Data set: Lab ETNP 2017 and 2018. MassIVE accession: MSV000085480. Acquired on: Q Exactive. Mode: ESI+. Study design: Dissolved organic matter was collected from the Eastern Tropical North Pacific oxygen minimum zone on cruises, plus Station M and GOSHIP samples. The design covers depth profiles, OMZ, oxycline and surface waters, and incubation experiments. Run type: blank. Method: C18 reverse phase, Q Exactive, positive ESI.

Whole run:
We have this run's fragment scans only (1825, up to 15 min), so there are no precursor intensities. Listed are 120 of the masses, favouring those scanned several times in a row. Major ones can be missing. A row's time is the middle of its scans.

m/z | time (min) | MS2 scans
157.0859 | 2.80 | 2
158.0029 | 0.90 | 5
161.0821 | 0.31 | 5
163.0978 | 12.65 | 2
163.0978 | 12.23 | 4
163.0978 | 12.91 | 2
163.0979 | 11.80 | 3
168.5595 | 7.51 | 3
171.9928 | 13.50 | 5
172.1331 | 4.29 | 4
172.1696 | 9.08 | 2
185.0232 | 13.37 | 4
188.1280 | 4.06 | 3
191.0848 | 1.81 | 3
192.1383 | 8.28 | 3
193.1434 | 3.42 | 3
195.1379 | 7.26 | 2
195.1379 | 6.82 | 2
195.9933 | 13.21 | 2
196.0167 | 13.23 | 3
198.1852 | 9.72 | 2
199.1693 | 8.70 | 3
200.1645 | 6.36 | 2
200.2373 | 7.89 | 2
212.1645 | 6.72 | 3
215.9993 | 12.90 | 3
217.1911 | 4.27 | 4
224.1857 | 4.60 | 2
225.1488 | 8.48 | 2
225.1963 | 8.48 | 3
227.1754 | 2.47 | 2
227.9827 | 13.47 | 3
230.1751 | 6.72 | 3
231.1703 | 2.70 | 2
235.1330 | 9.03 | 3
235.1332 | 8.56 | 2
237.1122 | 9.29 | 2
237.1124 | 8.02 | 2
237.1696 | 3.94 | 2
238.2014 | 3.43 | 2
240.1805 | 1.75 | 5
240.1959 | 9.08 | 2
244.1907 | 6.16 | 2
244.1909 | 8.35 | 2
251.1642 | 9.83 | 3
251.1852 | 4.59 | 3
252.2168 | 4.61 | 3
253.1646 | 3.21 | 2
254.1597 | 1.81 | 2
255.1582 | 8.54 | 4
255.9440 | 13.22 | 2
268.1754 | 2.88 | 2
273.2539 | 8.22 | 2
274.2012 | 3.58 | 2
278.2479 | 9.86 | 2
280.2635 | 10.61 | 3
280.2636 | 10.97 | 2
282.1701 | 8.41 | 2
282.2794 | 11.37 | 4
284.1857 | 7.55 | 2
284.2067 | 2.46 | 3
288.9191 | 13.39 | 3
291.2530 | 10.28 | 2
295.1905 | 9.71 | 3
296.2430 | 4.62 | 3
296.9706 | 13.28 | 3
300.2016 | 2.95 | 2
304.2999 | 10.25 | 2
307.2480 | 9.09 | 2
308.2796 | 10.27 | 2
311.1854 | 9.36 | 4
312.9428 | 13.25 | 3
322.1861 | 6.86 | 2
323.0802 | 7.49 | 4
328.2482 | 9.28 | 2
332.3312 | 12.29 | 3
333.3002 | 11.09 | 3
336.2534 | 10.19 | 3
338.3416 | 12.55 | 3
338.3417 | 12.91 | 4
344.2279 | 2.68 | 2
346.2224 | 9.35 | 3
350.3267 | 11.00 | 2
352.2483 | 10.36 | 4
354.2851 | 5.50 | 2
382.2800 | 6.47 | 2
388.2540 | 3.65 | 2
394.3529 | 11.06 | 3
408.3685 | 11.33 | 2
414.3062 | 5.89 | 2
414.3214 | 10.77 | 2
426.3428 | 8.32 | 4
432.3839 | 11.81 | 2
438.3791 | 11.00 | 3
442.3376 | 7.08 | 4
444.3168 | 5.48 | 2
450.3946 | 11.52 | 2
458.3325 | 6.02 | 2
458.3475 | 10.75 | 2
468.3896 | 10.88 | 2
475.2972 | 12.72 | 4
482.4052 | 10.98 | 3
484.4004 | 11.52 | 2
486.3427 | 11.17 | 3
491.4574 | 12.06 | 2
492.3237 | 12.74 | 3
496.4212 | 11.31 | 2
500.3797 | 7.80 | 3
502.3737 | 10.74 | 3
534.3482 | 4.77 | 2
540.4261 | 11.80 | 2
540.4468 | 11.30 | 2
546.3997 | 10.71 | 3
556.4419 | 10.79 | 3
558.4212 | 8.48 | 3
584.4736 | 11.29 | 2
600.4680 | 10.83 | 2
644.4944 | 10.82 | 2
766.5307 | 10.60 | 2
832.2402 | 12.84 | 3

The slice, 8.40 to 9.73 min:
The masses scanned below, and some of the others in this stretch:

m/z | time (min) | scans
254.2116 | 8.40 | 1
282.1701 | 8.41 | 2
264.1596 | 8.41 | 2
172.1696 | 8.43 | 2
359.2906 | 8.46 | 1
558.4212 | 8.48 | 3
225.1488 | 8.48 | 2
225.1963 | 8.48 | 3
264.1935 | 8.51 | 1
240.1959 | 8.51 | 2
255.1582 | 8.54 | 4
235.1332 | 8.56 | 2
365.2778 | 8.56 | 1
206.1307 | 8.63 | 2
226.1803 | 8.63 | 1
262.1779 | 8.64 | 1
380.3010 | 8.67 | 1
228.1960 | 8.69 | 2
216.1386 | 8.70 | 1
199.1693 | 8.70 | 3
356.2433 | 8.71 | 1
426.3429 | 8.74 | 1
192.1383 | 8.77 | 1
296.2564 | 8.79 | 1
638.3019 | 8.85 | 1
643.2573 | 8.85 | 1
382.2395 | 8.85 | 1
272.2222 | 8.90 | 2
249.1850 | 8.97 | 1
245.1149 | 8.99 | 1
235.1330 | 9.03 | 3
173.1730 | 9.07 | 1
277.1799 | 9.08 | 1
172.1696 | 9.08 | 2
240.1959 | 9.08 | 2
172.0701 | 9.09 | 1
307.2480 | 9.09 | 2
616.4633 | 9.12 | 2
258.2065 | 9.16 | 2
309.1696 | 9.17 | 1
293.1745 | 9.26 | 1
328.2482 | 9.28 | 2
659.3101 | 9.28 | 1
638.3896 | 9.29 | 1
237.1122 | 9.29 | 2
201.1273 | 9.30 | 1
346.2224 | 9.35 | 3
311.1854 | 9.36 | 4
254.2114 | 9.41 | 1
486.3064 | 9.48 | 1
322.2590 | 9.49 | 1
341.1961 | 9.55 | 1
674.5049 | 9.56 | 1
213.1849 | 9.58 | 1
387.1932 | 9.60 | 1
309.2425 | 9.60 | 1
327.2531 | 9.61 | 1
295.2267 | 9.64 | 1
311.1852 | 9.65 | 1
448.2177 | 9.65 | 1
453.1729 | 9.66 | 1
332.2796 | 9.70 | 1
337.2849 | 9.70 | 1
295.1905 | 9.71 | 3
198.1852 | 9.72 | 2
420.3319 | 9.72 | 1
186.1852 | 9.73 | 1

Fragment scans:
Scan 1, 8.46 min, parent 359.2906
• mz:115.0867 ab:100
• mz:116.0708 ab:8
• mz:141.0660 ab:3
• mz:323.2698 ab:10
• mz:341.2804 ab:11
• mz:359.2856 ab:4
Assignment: Neutral losses: H2O to 341.2804, 2 H2O to 323.2698. Fragments: 341.2804 C19H37N2O3+, 323.2698 C19H35N2O2+, 116.0708 C5H10NO2+, 115.0867 C5H11N2O+. [M+H]+ of C19H38N2O4; probably 3-hydroxytetradecanoyl ornithine, CCCCCCCCCCCC(O)CC(=O)NC(CCCN)C(=O)O or a near isomer.

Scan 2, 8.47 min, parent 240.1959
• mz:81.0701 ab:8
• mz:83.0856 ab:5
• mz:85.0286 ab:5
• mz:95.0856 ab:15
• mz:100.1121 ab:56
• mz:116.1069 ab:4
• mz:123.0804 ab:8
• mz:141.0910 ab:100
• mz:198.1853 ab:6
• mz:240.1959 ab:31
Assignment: Assigned ions: 198.1853 C12H24NO+, 141.0910 C8H13O2+, 123.0804 C8H11O+, 100.1121 C6H14N+, 95.0856 C7H11+, 81.0701 C6H9+. Composition C14H26NO2+; not identified further.

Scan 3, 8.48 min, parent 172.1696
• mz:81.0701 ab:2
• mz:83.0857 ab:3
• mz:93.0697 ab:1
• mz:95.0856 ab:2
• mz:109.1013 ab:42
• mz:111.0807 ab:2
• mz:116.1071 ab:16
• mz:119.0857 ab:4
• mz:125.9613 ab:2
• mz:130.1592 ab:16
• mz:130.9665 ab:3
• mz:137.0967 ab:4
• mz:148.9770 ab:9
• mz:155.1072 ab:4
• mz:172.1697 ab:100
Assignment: Peaks explained: 130.1592 C8H20N+, 116.1071 C6H14NO+, 109.1013 C8H13+. Likely formula C10H21NO ([M+H]+, ion C10H22NO+).

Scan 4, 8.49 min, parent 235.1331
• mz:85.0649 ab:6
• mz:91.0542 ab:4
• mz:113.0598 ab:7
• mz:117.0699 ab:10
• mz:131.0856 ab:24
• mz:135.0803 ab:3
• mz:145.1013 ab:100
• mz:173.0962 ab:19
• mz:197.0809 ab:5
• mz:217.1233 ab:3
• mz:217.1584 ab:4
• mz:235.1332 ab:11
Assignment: Peaks explained: 145.1013 C11H13+, 131.0856 C10H11+. Composition C14H19O3+; not identified further.

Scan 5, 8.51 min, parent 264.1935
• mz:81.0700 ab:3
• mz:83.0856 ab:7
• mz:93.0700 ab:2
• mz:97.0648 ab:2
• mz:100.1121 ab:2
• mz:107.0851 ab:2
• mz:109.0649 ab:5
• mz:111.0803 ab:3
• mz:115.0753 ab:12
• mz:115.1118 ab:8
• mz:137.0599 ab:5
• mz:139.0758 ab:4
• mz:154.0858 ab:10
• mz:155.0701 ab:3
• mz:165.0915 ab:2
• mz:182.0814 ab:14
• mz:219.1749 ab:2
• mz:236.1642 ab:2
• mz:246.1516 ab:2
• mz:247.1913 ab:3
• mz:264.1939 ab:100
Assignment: Tentative composition C14H27NNaO2+. This ion alone may not settle the call.

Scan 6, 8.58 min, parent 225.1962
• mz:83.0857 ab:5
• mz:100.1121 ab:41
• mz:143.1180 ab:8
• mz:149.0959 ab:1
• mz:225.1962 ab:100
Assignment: Assigned product ions: 143.1180 C7H15N2O+, 100.1121 C6H14N+. Dicyclohexylurea, O=C(NC1CCCCC1)NC1CCCCC1; C13H24N2O, [M+H]+. No standard was run.
Candidates for C13H24N2O [M+H]+, with the chance of each:
  Dicyclohexylurea, O=C(NC1CCCCC1)NC1CCCCC1, p=97%
  something else, p=3%

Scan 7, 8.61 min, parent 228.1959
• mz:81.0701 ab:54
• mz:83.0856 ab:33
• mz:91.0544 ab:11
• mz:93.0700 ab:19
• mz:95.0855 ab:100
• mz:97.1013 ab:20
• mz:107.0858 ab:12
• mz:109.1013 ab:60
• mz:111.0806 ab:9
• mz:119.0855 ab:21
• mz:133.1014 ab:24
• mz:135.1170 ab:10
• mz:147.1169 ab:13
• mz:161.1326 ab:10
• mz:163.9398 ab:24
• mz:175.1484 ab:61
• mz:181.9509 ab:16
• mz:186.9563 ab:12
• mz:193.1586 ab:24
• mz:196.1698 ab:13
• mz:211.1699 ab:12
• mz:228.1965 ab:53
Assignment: Fragment formulas: 175.1484 C13H19+, 109.1013 C8H13+, 95.0855 C7H11+, 81.0701 C6H9+. Composition C13H26NO2+; not identified further. Likely class: Fatty Acyls.

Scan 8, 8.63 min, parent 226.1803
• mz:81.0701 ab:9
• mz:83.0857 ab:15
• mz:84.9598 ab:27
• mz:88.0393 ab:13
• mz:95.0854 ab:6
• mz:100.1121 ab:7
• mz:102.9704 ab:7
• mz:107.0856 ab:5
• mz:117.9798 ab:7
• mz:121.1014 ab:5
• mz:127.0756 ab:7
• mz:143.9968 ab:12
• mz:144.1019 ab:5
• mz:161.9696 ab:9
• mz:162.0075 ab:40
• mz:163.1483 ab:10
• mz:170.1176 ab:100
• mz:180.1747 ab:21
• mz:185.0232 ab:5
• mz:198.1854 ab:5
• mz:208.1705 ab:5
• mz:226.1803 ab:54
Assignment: Neutral losses: CH2O2 to 180.1747, C4H8 to 170.1176. Likely formula C13H23NO2 ([M+H]+, ion C13H24NO2+).

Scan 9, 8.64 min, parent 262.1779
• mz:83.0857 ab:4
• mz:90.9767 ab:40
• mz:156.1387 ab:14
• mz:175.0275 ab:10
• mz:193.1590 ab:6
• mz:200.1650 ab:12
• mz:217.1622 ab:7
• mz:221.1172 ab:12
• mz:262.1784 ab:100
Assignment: Small ions: 156.1387 C9H18NO+, 83.0857 C6H11+. Formula: undetermined. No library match.

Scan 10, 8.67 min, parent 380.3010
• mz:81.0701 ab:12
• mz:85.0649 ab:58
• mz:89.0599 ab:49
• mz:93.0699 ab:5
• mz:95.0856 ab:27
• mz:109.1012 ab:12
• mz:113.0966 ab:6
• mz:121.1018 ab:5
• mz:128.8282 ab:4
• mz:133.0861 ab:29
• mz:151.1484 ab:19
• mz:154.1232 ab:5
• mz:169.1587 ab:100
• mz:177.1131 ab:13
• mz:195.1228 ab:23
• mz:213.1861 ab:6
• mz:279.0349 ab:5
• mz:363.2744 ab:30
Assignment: Fragment formulas: 169.1587 C11H21O+, 89.0599 C4H9O2+, 85.0649 C5H9O+. Likely formula C19H38O6 ([M+NH4]+, ion C19H42NO6+).

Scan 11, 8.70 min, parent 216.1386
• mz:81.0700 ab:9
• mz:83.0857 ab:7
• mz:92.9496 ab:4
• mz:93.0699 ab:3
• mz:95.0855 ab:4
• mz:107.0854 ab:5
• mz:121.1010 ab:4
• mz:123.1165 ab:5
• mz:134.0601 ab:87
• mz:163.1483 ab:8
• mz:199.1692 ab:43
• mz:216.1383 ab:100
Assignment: Assigned ions: 134.0601 C8H8NO+, 123.1165 C9H15+, 83.0857 C6H11+, 81.0700 C6H9+. Likely formula C14H17NO ([M+H]+, ion C14H18NO+).
Candidates for C14H17NO [M+H]+, with the chance of each:
  2-cyclohexyl-3H-isoindol-1-one, O=C1c2ccccc2CN1C1CCCCC1, p=49%
  something else, p=51%

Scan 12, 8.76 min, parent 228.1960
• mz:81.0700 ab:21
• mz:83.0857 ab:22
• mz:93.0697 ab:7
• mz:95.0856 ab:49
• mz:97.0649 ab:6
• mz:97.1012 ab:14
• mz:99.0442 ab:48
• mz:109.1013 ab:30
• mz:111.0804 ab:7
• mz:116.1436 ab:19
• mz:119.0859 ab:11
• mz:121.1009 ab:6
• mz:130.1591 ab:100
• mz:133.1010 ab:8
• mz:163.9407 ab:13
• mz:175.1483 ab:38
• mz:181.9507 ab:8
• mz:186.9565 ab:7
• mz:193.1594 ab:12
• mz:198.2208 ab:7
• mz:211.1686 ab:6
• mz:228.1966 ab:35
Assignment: Fragments: 175.1483 C13H19+, 130.1591 C8H20N+, 109.1013 C8H13+, 99.0442 C5H7O2+, 95.0856 C7H11+, 83.0857 C6H11+. Likely formula C13H25NO2 ([M+H]+, ion C13H26NO2+).

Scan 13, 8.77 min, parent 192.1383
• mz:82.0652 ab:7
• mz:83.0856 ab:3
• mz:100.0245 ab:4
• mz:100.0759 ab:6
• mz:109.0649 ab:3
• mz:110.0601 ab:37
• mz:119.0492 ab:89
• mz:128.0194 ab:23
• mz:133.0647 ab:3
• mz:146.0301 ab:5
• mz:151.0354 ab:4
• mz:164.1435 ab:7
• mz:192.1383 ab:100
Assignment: Assigned ions: 164.1435 C11H18N+, 119.0492 C8H7O+, 110.0601 C6H8NO+. Likely formula C12H17NO ([M+H]+, ion C12H18NO+).
Candidates for C12H17NO [M+H]+, with the chance of each:
  DEET, CCN(CC)C(=O)c1cccc(C)c1, p=28%
  N,N-diethyl-4-methylbenzamide, CCN(CC)C(=O)c1ccc(C)cc1, p=5%
  something else, p=67%

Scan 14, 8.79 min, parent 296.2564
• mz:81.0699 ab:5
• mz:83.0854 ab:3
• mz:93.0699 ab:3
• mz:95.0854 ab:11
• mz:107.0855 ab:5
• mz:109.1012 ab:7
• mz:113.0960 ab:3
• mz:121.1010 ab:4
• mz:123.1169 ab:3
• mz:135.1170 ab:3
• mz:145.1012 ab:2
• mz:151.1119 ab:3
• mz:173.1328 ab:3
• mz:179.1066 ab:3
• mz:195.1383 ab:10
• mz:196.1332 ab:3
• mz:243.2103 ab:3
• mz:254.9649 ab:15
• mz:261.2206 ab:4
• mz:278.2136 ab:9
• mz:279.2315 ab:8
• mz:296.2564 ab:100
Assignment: Tentative composition C16H35NNaO2+. This ion alone may not settle the call.

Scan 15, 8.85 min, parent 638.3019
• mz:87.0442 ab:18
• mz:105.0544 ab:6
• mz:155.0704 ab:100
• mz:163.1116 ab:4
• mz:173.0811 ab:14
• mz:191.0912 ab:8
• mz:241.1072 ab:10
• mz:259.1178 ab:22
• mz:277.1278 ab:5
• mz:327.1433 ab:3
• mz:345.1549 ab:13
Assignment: Assigned product ions: 259.1178 C12H19O6+, 173.0811 C8H13O4+, 155.0704 C8H11O3+, 87.0442 C4H7O2+. Likely CC(O)CC(=O)OC(C)CC(=O)OC(C)CC(=O)OC(C)CC(=O)OC(C)CC(=O)OC(C)CC(=O)OC(C)CC(=O)O (C28H44O15, [M+NH4]+).
Candidates for C28H44O15 [M+NH4]+, with the chance of each:
  CC(O)CC(=O)OC(C)CC(=O)OC(C)CC(=O)OC(C)CC(=O)OC(C)CC(=O)OC(C)CC(=O)OC(C)CC(=O)O, p=75%
  something else, p=25%

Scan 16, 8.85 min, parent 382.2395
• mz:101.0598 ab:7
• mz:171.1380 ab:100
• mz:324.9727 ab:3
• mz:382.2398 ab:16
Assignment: Small ions: 171.1380 C10H19O2+, 101.0598 C5H9O2+. Formula: undetermined. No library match.

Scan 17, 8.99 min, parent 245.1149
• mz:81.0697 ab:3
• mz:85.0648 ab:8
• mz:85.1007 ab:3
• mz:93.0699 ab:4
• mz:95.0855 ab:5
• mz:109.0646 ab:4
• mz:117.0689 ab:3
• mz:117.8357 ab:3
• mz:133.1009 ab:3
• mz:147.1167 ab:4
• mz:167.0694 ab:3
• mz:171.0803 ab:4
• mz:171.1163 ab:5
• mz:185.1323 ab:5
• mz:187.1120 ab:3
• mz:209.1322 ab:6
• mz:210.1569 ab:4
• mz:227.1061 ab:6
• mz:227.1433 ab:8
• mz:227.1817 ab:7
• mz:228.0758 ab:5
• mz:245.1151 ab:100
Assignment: Likely formula C13H18O3 ([M+Na]+, ion C13H18NaO3+). This ion alone may not settle the call.

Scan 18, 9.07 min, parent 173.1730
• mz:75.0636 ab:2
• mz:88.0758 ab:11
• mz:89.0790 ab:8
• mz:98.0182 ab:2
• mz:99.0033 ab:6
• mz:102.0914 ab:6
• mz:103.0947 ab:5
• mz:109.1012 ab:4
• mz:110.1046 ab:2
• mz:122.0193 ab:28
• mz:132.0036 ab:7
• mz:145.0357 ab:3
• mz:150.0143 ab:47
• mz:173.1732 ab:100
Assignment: Composition C10H22NO+; not identified further. What was isolated is the M+1 isotope of that ion.

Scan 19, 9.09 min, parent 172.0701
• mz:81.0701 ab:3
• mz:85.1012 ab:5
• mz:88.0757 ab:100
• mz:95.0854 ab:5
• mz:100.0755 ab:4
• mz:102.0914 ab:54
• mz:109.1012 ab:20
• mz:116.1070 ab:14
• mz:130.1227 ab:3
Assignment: Small ions: 88.0757 C4H10NO+. Formula: undetermined. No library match.

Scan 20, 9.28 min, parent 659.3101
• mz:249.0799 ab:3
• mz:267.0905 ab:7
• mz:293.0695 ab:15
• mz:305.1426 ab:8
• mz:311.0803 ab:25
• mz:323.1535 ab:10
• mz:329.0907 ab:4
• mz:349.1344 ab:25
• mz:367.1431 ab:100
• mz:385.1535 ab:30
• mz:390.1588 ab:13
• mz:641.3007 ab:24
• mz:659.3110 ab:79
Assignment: Neutral losses: H2O to 641.3007. Tentative formulas, best first: C33H47N4O8S+, score 0.08. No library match.

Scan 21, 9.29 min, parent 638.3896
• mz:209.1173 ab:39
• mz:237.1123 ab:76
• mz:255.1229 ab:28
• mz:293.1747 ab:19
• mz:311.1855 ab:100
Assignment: Tentative formulas, best first: C34H56NO10+, score 0.84. Top candidate: [M+NH4]+ of C34H52O10. Under C34H56NO10+: fragments: 311.1855 C17H27O5+, 255.1229 C13H19O5+, 237.1123 C13H17O4+, 209.1173 C12H17O3+. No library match.

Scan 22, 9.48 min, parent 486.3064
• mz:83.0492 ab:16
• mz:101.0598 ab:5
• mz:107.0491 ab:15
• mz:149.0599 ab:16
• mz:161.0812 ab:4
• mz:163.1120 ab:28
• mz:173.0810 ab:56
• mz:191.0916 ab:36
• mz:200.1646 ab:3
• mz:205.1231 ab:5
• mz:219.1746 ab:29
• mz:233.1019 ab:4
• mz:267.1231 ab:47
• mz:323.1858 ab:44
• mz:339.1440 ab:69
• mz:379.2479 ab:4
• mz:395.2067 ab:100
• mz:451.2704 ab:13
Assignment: Neutral losses: H2O + NH3 to 451.2704. Peaks explained: 267.1231 C14H19O5+, 173.0810 C8H13O4+. Likely formula C25H40O8 ([M+NH4]+, ion C25H44NO8+).

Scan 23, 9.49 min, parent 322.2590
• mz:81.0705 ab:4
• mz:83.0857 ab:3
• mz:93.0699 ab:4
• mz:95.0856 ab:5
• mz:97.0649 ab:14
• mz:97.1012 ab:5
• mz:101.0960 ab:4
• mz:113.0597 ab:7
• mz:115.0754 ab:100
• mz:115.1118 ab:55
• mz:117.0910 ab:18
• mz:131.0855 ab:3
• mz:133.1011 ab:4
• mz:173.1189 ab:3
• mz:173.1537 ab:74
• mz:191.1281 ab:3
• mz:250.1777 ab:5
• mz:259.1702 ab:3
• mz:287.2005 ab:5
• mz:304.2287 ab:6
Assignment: Fragments: 173.1537 C10H21O2+, 117.0910 C6H13O2+, 115.1118 C7H15O+, 115.0754 C6H11O2+. Likely formula C16H32O5 ([M+NH4]+, ion C16H36NO5+).

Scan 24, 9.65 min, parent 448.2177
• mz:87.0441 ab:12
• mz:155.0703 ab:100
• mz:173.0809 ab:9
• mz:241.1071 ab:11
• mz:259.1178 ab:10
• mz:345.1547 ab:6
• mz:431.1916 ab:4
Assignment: Peaks explained: 345.1547 C16H25O8+, 259.1178 C12H19O6+, 241.1071 C12H17O5+, 173.0809 C8H13O4+, 155.0703 C8H11O3+, 87.0441 C4H7O2+. [M+NH4]+ of C20H30O10; best candidate, uncertain: CC1CC(=O)OC(C)CC(=O)OC(C)CC(=O)OC(C)CC(=O)OC(C)CC(=O)O1.
Candidates for C20H30O10 [M+NH4]+, with the chance of each:
  CC1CC(=O)OC(C)CC(=O)OC(C)CC(=O)OC(C)CC(=O)OC(C)CC(=O)O1, p=66%
  CCC1OC(=O)C(CC)OC(=O)C(CC)OC(=O)C(CC)OC(=O)C(CC)OC1=O, p=3%
  something else, p=31%

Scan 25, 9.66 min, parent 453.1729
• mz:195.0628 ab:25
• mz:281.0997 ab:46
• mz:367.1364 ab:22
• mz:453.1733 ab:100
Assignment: Appears at about the same time as scan 24, and the two masses fit one molecule, C20H30O10, as [M+NH4]+ there and [M+Na]+ here. Peaks explained: 367.1364 C16H24NaO8+, 281.0997 C12H18NaO6+, 195.0628 C8H12NaO4+. [M+Na]+ of C20H30O10; best candidate, uncertain: CC1CC(=O)OC(C)CC(=O)OC(C)CC(=O)OC(C)CC(=O)OC(C)CC(=O)O1. Likely class: Carboxylic acids and derivatives.
Candidates for C20H30O10 [M+Na]+, with the chance of each:
  CC1CC(=O)OC(C)CC(=O)OC(C)CC(=O)OC(C)CC(=O)OC(C)CC(=O)O1, p=51%
  CCC1OC(=O)C(CC)OC(=O)C(CC)OC(=O)C(CC)OC(=O)C(CC)OC1=O, p=4%
  something else, p=45%

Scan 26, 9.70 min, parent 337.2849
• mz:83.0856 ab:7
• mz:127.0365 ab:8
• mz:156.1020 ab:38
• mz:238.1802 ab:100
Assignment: Assigned product ions: 238.1802 C14H24NO2+, 156.1020 C8H14NO2+, 83.0856 C6H11+. Likely formula C20H36N2O2 ([M+H]+, ion C20H37N2O2+).

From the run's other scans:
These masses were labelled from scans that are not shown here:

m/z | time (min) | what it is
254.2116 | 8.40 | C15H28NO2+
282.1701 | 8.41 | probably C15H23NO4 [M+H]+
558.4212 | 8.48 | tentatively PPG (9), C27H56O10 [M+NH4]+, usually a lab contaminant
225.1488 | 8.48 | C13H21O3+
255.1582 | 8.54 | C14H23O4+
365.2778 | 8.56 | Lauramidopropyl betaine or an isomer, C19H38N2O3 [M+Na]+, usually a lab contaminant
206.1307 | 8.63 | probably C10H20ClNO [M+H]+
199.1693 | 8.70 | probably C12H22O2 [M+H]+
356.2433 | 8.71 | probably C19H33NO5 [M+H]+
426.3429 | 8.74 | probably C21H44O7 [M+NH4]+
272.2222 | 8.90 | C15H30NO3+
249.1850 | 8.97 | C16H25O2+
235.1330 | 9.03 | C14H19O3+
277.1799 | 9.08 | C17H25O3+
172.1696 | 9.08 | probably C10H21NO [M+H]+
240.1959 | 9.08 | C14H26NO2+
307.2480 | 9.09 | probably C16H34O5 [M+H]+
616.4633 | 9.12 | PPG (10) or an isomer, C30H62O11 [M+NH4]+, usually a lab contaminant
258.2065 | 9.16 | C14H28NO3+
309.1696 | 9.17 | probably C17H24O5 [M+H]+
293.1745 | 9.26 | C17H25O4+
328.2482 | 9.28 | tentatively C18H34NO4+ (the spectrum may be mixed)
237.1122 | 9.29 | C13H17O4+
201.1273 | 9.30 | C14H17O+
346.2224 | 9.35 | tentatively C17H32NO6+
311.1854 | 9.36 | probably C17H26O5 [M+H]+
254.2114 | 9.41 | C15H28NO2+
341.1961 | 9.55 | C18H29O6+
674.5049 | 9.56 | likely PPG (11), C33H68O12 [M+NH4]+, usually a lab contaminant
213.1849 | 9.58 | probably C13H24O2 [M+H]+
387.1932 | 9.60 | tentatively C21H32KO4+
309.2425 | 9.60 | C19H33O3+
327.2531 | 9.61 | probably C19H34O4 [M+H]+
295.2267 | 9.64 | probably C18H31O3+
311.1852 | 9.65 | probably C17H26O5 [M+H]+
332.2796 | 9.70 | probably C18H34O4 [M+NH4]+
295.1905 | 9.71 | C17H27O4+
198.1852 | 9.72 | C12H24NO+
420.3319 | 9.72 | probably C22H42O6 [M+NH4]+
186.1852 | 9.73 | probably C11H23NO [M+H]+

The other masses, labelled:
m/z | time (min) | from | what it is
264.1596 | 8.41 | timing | probably [M+H-H2O]+ of the molecule that gives 282.1701 (C15H23NO4)
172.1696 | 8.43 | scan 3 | probably C10H21NO [M+H]+
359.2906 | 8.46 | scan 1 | likely 3-hydroxytetradecanoyl ornithine or an isomer, C19H38N2O4 [M+H]+
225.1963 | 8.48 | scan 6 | Dicyclohexylurea, C13H24N2O [M+H]+, usually a lab contaminant
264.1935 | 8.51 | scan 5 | tentatively C14H27NNaO2+
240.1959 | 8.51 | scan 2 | C14H26NO2+
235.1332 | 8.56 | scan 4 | C14H19O3+
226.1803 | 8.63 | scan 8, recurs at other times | probably C13H23NO2 [M+H]+ (perhaps background, or a peak's tail)
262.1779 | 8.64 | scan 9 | not assigned
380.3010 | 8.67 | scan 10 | probably C19H38O6 [M+NH4]+
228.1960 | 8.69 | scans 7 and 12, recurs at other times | probably C13H25NO2 [M+H]+ (perhaps background, or a peak's tail)
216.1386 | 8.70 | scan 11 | probably C14H17NO [M+H]+
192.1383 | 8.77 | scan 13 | probably C12H17NO [M+H]+
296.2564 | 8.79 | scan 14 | tentatively C16H35NNaO2+
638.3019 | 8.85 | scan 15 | likely CC(O)CC(=O)OC(C)CC(=O)OC(C)CC(=O)OC(C)CC(=O)OC(C)CC(=O)OC(C)CC(=O)OC(C)CC(=O)O, C28H44O15 [M+NH4]+, usually a lab contaminant
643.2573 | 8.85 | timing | probably [M+Na]+ of the molecule that gives 638.3019 (C28H44O15), usually a lab contaminant
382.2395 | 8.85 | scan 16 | not assigned
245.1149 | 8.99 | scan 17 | probably C13H18O3 [M+Na]+
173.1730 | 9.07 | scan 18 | perhaps an isotope peak of C10H22NO+
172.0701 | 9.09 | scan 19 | not assigned
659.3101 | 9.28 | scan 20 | not assigned
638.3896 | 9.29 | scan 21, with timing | probably [2M+NH4]+ of the molecule that gives 311.1854 (C17H26O5)
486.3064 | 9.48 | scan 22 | probably C25H40O8 [M+NH4]+
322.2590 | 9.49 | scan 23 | probably C16H32O5 [M+NH4]+
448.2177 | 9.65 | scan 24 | tentatively CC1CC(=O)OC(C)CC(=O)OC(C)CC(=O)OC(C)CC(=O)OC(C)CC(=O)O1, C20H30O10 [M+NH4]+, usually a lab contaminant
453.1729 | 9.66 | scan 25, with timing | probably [M+Na]+ of the molecule that gives 448.2177 (C20H30O10), usually a lab contaminant
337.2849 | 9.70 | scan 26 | probably C20H36N2O2 [M+H]+

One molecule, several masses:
- At 8.41 min, 2 masses probably come from one molecule, C15H23NO4: 282.1701 [M+H]+ and 264.1596 [M+H-H2O]+.
- At 8.85 min, 2 masses probably come from one molecule, likely CC(O)CC(=O)OC(C)CC(=O)OC(C)CC(=O)OC(C)CC(=O)OC(C)CC(=O)OC(C)CC(=O)OC(C)CC(=O)O (C28H44O15), usually a lab contaminant: 638.3019 [M+NH4]+ and 643.2573 [M+Na]+.
- At 9.36 min, 2 masses probably come from one molecule, C17H26O5: 311.1854 [M+H]+ and 638.3896 [2M+NH4]+.
- At 9.65 min, 2 masses probably come from one molecule, tentatively CC1CC(=O)OC(C)CC(=O)OC(C)CC(=O)OC(C)CC(=O)OC(C)CC(=O)O1 (C20H30O10), usually a lab contaminant: 448.2177 [M+NH4]+ and 453.1729 [M+Na]+.